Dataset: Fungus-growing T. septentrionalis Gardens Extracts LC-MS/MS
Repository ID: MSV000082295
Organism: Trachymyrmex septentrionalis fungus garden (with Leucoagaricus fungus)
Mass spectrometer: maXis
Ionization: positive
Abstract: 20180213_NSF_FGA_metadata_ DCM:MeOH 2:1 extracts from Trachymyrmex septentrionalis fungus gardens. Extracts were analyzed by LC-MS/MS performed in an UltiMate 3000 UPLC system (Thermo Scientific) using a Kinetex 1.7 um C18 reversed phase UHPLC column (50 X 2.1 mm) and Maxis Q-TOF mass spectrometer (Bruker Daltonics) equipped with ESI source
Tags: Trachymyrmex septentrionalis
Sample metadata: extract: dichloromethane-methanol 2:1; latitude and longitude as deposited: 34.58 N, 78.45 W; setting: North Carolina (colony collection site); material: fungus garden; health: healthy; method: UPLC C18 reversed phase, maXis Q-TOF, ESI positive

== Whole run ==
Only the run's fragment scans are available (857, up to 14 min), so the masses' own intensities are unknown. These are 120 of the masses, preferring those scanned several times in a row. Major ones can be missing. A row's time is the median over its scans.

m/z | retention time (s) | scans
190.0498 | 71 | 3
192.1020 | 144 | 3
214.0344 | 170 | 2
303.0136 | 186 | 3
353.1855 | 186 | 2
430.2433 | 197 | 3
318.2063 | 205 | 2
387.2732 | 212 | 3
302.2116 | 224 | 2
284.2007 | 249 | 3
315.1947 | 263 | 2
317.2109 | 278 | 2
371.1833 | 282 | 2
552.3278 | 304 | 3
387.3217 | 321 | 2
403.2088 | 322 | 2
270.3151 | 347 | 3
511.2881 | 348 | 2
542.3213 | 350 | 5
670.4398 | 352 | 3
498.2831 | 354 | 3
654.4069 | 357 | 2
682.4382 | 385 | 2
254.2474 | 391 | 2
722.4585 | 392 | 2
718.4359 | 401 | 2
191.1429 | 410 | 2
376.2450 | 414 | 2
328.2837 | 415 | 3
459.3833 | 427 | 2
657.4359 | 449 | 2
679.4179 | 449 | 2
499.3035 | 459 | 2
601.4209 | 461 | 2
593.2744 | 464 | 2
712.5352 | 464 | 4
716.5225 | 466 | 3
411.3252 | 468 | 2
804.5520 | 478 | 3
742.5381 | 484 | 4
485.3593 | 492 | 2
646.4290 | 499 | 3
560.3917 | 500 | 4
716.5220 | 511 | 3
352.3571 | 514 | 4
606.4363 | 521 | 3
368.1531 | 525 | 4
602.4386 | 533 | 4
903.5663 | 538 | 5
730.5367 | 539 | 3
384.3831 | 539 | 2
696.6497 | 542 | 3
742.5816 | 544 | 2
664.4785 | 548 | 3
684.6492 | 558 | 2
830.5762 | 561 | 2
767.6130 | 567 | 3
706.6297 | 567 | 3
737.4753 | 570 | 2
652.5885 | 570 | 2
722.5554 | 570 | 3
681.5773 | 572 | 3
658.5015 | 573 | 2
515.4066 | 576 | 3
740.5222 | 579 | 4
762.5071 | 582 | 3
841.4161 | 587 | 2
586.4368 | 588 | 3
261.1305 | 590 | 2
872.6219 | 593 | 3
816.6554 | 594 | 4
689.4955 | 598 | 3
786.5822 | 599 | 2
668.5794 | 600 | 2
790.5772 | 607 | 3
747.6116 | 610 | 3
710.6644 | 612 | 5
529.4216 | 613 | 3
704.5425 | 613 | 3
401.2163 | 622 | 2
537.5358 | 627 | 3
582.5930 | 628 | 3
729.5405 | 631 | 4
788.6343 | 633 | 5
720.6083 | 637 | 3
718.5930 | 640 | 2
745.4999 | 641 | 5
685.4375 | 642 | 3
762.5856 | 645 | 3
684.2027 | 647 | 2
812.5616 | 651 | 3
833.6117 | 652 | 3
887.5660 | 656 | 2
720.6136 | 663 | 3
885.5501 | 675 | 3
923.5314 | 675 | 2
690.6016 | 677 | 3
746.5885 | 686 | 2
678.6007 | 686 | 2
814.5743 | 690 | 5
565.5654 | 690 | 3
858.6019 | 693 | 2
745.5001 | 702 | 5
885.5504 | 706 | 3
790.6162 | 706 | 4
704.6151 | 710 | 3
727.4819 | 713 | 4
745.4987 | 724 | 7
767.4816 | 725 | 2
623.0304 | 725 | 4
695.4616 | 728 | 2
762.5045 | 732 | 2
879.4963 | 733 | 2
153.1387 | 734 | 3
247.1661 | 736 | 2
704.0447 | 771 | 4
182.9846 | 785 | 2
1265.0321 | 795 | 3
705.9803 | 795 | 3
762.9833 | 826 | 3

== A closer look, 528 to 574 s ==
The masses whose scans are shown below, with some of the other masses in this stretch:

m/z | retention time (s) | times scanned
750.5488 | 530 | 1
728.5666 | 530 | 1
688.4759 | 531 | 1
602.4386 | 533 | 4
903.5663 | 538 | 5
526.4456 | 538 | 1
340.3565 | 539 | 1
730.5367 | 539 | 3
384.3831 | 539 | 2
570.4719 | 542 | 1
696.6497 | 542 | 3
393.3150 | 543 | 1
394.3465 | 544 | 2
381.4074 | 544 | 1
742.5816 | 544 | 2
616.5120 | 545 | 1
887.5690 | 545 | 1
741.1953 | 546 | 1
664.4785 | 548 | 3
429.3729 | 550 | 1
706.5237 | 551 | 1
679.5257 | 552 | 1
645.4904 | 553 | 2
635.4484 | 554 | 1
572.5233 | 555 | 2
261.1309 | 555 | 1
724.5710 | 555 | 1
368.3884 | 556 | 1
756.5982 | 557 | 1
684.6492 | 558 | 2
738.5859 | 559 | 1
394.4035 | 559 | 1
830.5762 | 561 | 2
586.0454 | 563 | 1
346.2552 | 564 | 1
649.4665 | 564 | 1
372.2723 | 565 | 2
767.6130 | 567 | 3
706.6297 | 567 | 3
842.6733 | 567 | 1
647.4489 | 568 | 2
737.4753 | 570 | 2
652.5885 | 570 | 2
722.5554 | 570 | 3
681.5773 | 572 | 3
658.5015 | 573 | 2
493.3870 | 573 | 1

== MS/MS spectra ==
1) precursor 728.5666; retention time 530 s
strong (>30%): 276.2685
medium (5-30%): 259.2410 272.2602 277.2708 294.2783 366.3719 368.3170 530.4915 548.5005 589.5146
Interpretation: Lipid HexCer 35:2;O3 (C41H77NO9, [M+H]+); chains and positions are not fixed.
Peak assignments: 259.2410 C19H31+ | 272.2602 C16H34NO2+ | 276.2685 C19H34N+ | 294.2783 C19H36NO+ | 366.3719 C24H48NO+ | 368.3170 C22H42NO3+ | 530.4915 C35H64NO2+ (C6H14O7 lost) | 548.5005 C35H66NO3+ (C6H12O6 lost)

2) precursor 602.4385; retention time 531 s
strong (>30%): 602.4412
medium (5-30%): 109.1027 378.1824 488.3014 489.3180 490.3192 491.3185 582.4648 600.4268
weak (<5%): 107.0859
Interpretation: Best ion formula, uncertain: C34H61NNaO6+. This scan alone may not settle the call.

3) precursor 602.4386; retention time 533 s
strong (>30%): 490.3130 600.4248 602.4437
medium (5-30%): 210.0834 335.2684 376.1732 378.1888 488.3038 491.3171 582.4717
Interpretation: Best ion formula, uncertain: C34H61NNaO6+.
Peak assignments: 376.1732 C18H27NNaO6+ | 378.1888 C18H29NNaO6+ | 490.3130 C26H45NNaO6+ (C8H16 lost) | 602.4437 C34H61NNaO6+ (precursor)

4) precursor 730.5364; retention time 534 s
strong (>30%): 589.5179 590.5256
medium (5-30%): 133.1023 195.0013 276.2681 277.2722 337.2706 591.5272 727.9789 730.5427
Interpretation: PE 35:2, C40H76NO8P, [M+H]+; phosphatidylethanolamine by its class-specific fragments.
Peak assignments: 133.1023 C10H13+ | 276.2681 C19H34N+ | 589.5179 C38H69O4+ (C2H8NO4P lost) | 590.5256 C34H73NO4P+ (C6H4O4 lost) | 730.5427 C40H77NO8P+ (precursor)

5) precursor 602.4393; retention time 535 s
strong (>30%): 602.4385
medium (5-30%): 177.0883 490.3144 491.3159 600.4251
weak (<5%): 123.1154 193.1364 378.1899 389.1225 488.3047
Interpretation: Best ion formula, uncertain: C34H61NNaO6+. This scan alone may not settle the call.

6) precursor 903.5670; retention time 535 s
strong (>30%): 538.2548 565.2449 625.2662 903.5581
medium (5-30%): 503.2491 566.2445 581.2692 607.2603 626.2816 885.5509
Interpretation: Best ion formula, uncertain: C55H75N4O7+. This scan alone may not settle the call.
Peak assignments: 503.2491 C25H35N4O7+ | 538.2548 C29H36N3O7+ | 565.2449 C33H33N4O5+ | 566.2445 C34H34N2O6+• | 581.2692 C35H37N2O6+ | 607.2603 C35H35N4O6+ | 625.2662 C35H37N4O7+ | 626.2816 C36H40N3O7+ | 885.5509 C55H73N4O6+ (H2O lost) | 903.5581 C55H75N4O7+ (precursor)
Possible structures for C55H74N4O7 [M+H]+ (probability): C=Cc1c(C)c2cc3nc(c4c5nc(cc6[nH]c(cc1[nH]2)c(C)c6CC)C(C)=C5C(=O)OC4(O)C(=O)OC)C(CCC(=O)OCC=C(C)CCCC(C)CCCC(C)CCCC(C)C)C3C 0.13 | C=Cc1c(C)c2cc3nc(c4c5nc(cc6[nH]c(cc1[nH]2)c(C)c6CC)C(C)=C5C1(O)OOC41C(=O)OC)C(CCC(=O)OCC=C(C)CCCC(C)CCCC(C)CCCC(C)C)C3C 0.06 | not listed 0.81

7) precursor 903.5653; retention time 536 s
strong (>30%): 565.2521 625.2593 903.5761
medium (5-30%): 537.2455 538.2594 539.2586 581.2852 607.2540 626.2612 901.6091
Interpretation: Best ion formula, uncertain: C55H75N4O7+. This scan alone may not settle the call.

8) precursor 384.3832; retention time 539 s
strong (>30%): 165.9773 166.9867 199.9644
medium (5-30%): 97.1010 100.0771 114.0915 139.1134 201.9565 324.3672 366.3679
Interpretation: Best ion formula, uncertain: C24H50NO2+. Some main peaks are unassigned, so the spectrum may be mixed.

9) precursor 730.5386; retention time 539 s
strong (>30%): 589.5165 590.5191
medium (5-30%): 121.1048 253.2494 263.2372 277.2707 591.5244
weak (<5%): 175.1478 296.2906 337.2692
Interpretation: PE 35:2, C40H76NO8P, [M+H]+; phosphatidylethanolamine by its class-specific fragments.
Peak assignments: 175.1478 C13H19+ | 263.2372 C18H31O+ | 589.5165 C38H69O4+ (C2H8NO4P lost)

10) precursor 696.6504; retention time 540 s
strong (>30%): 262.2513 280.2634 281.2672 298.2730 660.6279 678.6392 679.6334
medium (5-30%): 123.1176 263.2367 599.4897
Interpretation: Ion formula C43H86NO5+; adduct and structure open. Class: Sphingolipids.
Peak assignments: 123.1176 C9H15+ | 262.2513 C18H32N+ | 263.2367 C18H31O+ | 280.2634 C18H34NO+ | 298.2730 C18H36NO2+ | 660.6279 C43H82NO3+ (2 H2O lost) | 678.6392 C43H84NO4+ (H2O lost)

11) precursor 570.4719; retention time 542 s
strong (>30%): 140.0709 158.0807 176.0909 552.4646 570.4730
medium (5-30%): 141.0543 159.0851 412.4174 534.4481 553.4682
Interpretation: Best ion formula, uncertain: C33H64NO6+.
Peak assignments: 140.0709 C7H10NO2+ | 141.0543 C7H9O3+ | 158.0807 C7H12NO3+ | 176.0909 C7H14NO4+ | 412.4174 C26H54NO2+ (C7H10O4 lost) | 534.4481 C33H60NO4+ (2 H2O lost) | 552.4646 C33H62NO5+ (H2O lost) | 570.4730 C33H64NO6+ (precursor)

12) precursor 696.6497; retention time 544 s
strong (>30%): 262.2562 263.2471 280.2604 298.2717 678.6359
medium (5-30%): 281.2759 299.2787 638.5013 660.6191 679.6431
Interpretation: A weak lead: Cer 43:1;O4, C43H85NO5, [M+H]+. Some main peaks are unassigned, so the spectrum may be mixed.

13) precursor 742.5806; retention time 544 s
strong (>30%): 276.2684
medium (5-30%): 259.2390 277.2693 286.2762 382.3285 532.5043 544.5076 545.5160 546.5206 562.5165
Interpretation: Lipid HexCer 36:2;O3 (C42H79NO9, [M+H]+); chains and positions are not fixed.
Peak assignments: 276.2684 C19H34N+ | 286.2762 C17H36NO2+ | 544.5076 C36H66NO2+ (C6H14O7 lost) | 545.5160 C33H69O5+ (C9H11NO4 lost) | 546.5206 C36H68NO2+ (C6H12O7 lost) | 562.5165 C36H68NO3+ (C6H12O6 lost)

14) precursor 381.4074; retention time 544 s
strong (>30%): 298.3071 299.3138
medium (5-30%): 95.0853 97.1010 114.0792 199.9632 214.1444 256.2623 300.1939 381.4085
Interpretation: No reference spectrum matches. Formula: undetermined. By mass alone: 97.1010 C7H13+, 95.0853 C7H11+.

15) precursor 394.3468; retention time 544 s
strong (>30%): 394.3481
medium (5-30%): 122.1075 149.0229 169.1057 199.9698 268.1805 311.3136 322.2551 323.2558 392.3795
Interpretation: Best ion formula, uncertain: C28H44N+.

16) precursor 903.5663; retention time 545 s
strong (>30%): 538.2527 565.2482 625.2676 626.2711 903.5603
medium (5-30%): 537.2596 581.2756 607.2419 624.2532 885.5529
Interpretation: Best ion formula, uncertain: C55H75N4O7+. This scan alone may not settle the call.
Peak assignments: 537.2596 C30H37N2O7+ | 538.2527 C29H36N3O7+ | 565.2482 C33H33N4O5+ | 581.2756 C34H37N4O5+ | 607.2419 C36H35N2O7+ | 625.2676 C35H37N4O7+ | 626.2711 C35H38N4O7+• | 885.5529 C55H73N4O6+ (H2O lost) | 903.5603 C55H75N4O7+ (precursor)
Possible structures for C55H74N4O7 [M+H]+ (probability): C=Cc1c(C)c2cc3nc(c4c5nc(cc6[nH]c(cc1[nH]2)c(C)c6CC)C(C)=C5C(=O)OC4(O)C(=O)OC)C(CCC(=O)OCC=C(C)CCCC(C)CCCC(C)CCCC(C)C)C3C 0.11 | C=Cc1c(C)c2cc3nc(c4c5nc(cc6[nH]c(cc1[nH]2)c(C)c6CC)C(C)=C5C1(O)OOC41C(=O)OC)C(CCC(=O)OCC=C(C)CCCC(C)CCCC(C)CCCC(C)C)C3C 0.05 | not listed 0.84

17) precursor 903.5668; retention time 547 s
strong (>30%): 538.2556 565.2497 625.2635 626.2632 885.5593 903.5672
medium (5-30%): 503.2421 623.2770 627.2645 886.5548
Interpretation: Best ion formula, uncertain: C55H75N4O7+. This scan alone may not settle the call.
Peak assignments: 565.2497 C35H35NO6+• | 623.2770 C37H39N2O7+ | 625.2635 C35H37N4O7+ | 885.5593 C55H73N4O6+ (H2O lost) | 886.5548 C55H74N4O6+• | 903.5672 C55H75N4O7+ (precursor)
Possible structures for C55H74N4O7 [M+H]+ (probability): C=Cc1c(C)c2cc3nc(c4c5nc(cc6[nH]c(cc1[nH]2)c(C)c6CC)C(C)=C5C(=O)OC4(O)C(=O)OC)C(CCC(=O)OCC=C(C)CCCC(C)CCCC(C)CCCC(C)C)C3C 0.10 | C=Cc1c(C)c2cc3nc(c4c5nc(cc6[nH]c(cc1[nH]2)c(C)c6CC)C(C)=C5C1(O)OOC41C(=O)OC)C(CCC(=O)OCC=C(C)CCCC(C)CCCC(C)CCCC(C)C)C3C 0.04 | not listed 0.86

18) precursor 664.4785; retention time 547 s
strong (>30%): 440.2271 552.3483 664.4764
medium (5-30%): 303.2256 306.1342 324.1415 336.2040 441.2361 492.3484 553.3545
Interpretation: Best ion formula, uncertain: C38H66NO8+. This scan alone may not settle the call.

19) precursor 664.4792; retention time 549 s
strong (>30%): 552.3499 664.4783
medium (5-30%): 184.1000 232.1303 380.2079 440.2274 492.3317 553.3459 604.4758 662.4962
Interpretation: Best ion formula, uncertain: C38H66NO8+. This scan alone may not settle the call.
Peak assignments: 380.2079 C20H30NO6+ | 440.2274 C22H34NO8+ | 492.3317 C28H46NO6+ (C10H20O2 lost) | 552.3499 C30H50NO8+ (C8H16 lost) | 664.4783 C38H66NO8+ (precursor)

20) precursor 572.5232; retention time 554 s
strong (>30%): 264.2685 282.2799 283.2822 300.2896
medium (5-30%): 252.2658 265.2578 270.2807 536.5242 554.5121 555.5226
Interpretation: Likely formula C34H69NO5 ([M+H]+, ion C34H70NO5+).
Peak assignments: 264.2685 C18H34N+ | 270.2807 C17H36NO+ | 282.2799 C18H36NO+ | 300.2896 C18H38NO2+ | 554.5121 C34H68NO4+ (H2O lost)

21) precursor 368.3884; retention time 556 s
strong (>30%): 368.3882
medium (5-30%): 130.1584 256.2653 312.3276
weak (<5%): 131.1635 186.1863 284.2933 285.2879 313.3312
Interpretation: Likely formula C24H49NO ([M+H]+, ion C24H50NO+). Class: Fatty Acyls.
Peak assignments: 130.1584 C8H20N+ | 186.1863 C11H24NO+ (C13H26 lost) | 256.2653 C16H34NO+ (C8H16 lost) | 284.2933 C18H38NO+ (C6H12 lost) | 312.3276 C20H42NO+ (C4H8 lost) | 368.3882 C24H50NO+ (precursor)
Possible structures for C24H49NO [M+H]+ (probability): N,N-dibutylhexadecanamide, CCCCCCCCCCCCCCCC(=O)N(CCCC)CCCC 0.29 | CCCCCCCCCCCCCCCC(=O)N(CC(C)C)CC(C)C (in silico) 0.10 | not listed 0.61

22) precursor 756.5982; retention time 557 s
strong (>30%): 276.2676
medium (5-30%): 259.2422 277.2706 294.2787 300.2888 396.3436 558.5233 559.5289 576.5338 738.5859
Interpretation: Likely formula C43H81NO9 ([M+H]+, ion C43H82NO9+).
Peak assignments: 259.2422 C19H31+ | 276.2676 C19H34N+ | 294.2787 C19H36NO+ | 300.2888 C18H38NO2+ | 558.5233 C37H68NO2+ (C6H14O7 lost) | 576.5338 C37H70NO3+ (C6H12O6 lost) | 738.5859 C43H80NO8+ (H2O lost)

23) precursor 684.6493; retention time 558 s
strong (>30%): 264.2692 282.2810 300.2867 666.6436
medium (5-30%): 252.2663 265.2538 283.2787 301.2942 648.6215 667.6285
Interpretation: Likely formula C42H85NO5 ([M+H]+, ion C42H86NO5+). This scan alone may not settle the call.
Peak assignments: 264.2692 C18H34N+ | 265.2538 C18H33O+ | 282.2810 C18H36NO+ | 666.6436 C42H84NO4+ (H2O lost) | 667.6285 C42H83O5+ (NH3 lost)

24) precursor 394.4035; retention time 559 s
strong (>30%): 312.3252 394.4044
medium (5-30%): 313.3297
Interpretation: Likely formula C26H51NO ([M+H]+, ion C26H52NO+). Class: Fatty Acyls.
Peak assignments: 312.3252 C20H42NO+ (C6H10 lost) | 394.4044 C26H52NO+ (precursor)
Possible structures for C26H51NO [M+H]+ (probability): CCCCCCCCCCCCCCCCCCCC(=O)NC1CCCCC1 (in silico) 0.17 | not listed 0.83

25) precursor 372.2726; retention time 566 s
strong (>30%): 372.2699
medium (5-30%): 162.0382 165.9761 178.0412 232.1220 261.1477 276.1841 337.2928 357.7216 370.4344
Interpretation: Ion formula C24H38NS+; adduct and structure open. This scan alone may not settle the call.

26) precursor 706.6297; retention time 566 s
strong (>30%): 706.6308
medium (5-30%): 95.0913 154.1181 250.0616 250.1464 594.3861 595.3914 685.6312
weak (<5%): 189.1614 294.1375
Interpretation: Ion formula C42H85NNaO5+; adduct and structure open. This ion alone may not settle the call.

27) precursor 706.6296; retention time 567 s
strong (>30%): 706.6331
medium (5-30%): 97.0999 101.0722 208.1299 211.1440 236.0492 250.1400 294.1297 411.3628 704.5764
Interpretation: Best ion formula, uncertain: C42H85NNaO5+. This ion alone may not settle the call.

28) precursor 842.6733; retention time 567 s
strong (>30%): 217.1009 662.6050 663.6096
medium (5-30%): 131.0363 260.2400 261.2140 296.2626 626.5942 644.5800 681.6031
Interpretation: A weak lead: HexCer 42:2;O4, C48H91NO10, [M+H]+.
Peak assignments: 131.0363 C8H5NO+• | 217.1009 C17H13+ | 644.5800 C38H78NO6+ (C10H14O4 lost) | 662.6050 C42H80NO4+ (C6H12O6 lost) | 681.6031 C42H81O6+ (C6H11NO4 lost)

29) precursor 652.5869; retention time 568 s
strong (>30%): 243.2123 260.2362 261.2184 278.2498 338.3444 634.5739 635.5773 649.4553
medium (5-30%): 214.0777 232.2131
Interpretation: A weak lead: Cer 40:2;O4, C40H77NO5, [M+H]+.

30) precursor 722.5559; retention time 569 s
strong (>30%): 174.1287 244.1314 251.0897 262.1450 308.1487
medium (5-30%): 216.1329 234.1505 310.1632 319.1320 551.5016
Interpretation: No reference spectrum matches. Formula: undetermined. By mass alone: 174.1287 C12H16N+.

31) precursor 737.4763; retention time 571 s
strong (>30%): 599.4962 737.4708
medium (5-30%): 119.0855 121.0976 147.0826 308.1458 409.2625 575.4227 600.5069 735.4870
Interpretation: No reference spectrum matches. Formula: undetermined. Mass differences fit C6H10O5 to 575.4227. By mass alone: 119.0855 C9H11+.

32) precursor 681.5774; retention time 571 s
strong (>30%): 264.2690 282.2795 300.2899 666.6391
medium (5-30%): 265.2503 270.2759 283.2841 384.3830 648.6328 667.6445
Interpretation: Best ion formula, uncertain: C40H77N2O6+. This scan alone may not settle the call.
Peak assignments: 264.2690 C18H34N+ | 282.2795 C18H36NO+ | 300.2899 C18H38NO2+ | 384.3830 C24H50NO2+

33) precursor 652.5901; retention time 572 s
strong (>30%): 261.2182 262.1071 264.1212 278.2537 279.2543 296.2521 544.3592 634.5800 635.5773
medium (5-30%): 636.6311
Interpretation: Best ion formula, uncertain: C40H78NO5+.

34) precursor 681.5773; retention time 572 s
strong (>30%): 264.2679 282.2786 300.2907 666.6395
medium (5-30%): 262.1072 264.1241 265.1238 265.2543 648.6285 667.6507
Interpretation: Best ion formula, uncertain: C40H77N2O6+. This scan alone may not settle the call.
Peak assignments: 262.1072 C14H16NO4+ | 264.1241 C14H18NO4+ | 264.2679 C18H34N+ | 265.1238 C18H17O2+ | 265.2543 C18H33O+ | 282.2786 C18H36NO+ | 300.2907 C18H38NO2+

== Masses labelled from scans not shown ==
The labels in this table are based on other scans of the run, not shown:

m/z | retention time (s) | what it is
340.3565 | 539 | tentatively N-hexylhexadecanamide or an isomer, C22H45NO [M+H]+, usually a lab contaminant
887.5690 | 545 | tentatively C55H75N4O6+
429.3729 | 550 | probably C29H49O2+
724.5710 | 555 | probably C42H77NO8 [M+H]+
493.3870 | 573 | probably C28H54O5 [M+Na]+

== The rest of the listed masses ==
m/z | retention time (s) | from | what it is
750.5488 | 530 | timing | probably [M+Na]+ of the molecule that gives 728.5666 (HexCer 35:2;O3)
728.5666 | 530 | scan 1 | HexCer 35:2;O3, C41H77NO9 [M+H]+
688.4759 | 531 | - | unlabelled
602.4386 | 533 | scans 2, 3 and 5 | tentatively C34H61NNaO6+
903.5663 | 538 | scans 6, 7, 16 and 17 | tentatively C55H75N4O7+
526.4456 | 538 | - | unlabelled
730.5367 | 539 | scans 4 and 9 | PE 35:2, C40H76NO8P [M+H]+
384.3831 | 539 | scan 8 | tentatively C24H50NO2+ (the spectrum may be mixed)
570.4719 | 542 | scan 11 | tentatively C33H64NO6+
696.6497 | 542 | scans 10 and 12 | tentatively Cer 43:1;O4, C43H85NO5 [M+H]+ (the spectrum may be mixed)
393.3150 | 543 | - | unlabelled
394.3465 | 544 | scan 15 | tentatively C28H44N+
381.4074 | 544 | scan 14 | unlabelled
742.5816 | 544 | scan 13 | HexCer 36:2;O3, C42H79NO9 [M+H]+
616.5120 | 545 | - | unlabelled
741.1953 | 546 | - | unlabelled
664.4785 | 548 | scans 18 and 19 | tentatively C38H66NO8+
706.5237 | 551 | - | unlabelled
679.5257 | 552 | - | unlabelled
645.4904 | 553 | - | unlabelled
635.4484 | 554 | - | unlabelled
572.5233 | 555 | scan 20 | probably C34H69NO5 [M+H]+
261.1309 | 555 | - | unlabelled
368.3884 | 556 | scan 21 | probably C24H49NO [M+H]+
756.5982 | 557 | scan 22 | probably C43H81NO9 [M+H]+
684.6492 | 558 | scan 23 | probably C42H85NO5 [M+H]+
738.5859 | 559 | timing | probably [M+H-H2O]+ of the molecule that gives 756.5982 (C43H81NO9)
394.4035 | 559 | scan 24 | probably C26H51NO [M+H]+
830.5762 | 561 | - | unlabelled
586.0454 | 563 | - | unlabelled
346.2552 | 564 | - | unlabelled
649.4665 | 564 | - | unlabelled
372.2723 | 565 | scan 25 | probably C24H38NS+
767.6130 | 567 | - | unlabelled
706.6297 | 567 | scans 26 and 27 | probably C42H85NNaO5+
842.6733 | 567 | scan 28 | tentatively HexCer 42:2;O4, C48H91NO10 [M+H]+
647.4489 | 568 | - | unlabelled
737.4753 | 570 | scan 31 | unlabelled
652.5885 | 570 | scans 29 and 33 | tentatively Cer 40:2;O4, C40H77NO5 [M+H]+
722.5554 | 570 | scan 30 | unlabelled
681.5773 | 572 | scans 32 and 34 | tentatively C40H77N2O6+
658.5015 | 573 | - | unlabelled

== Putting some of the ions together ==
- At 530 s, 2 masses probably come from one molecule, HexCer 35:2;O3 (C41H77NO9): 728.5666 [M+H]+ and 750.5488 [M+Na]+.
- At 557 s, 2 masses probably come from one molecule, C43H81NO9: 756.5982 [M+H]+ and 738.5859 [M+H-H2O]+.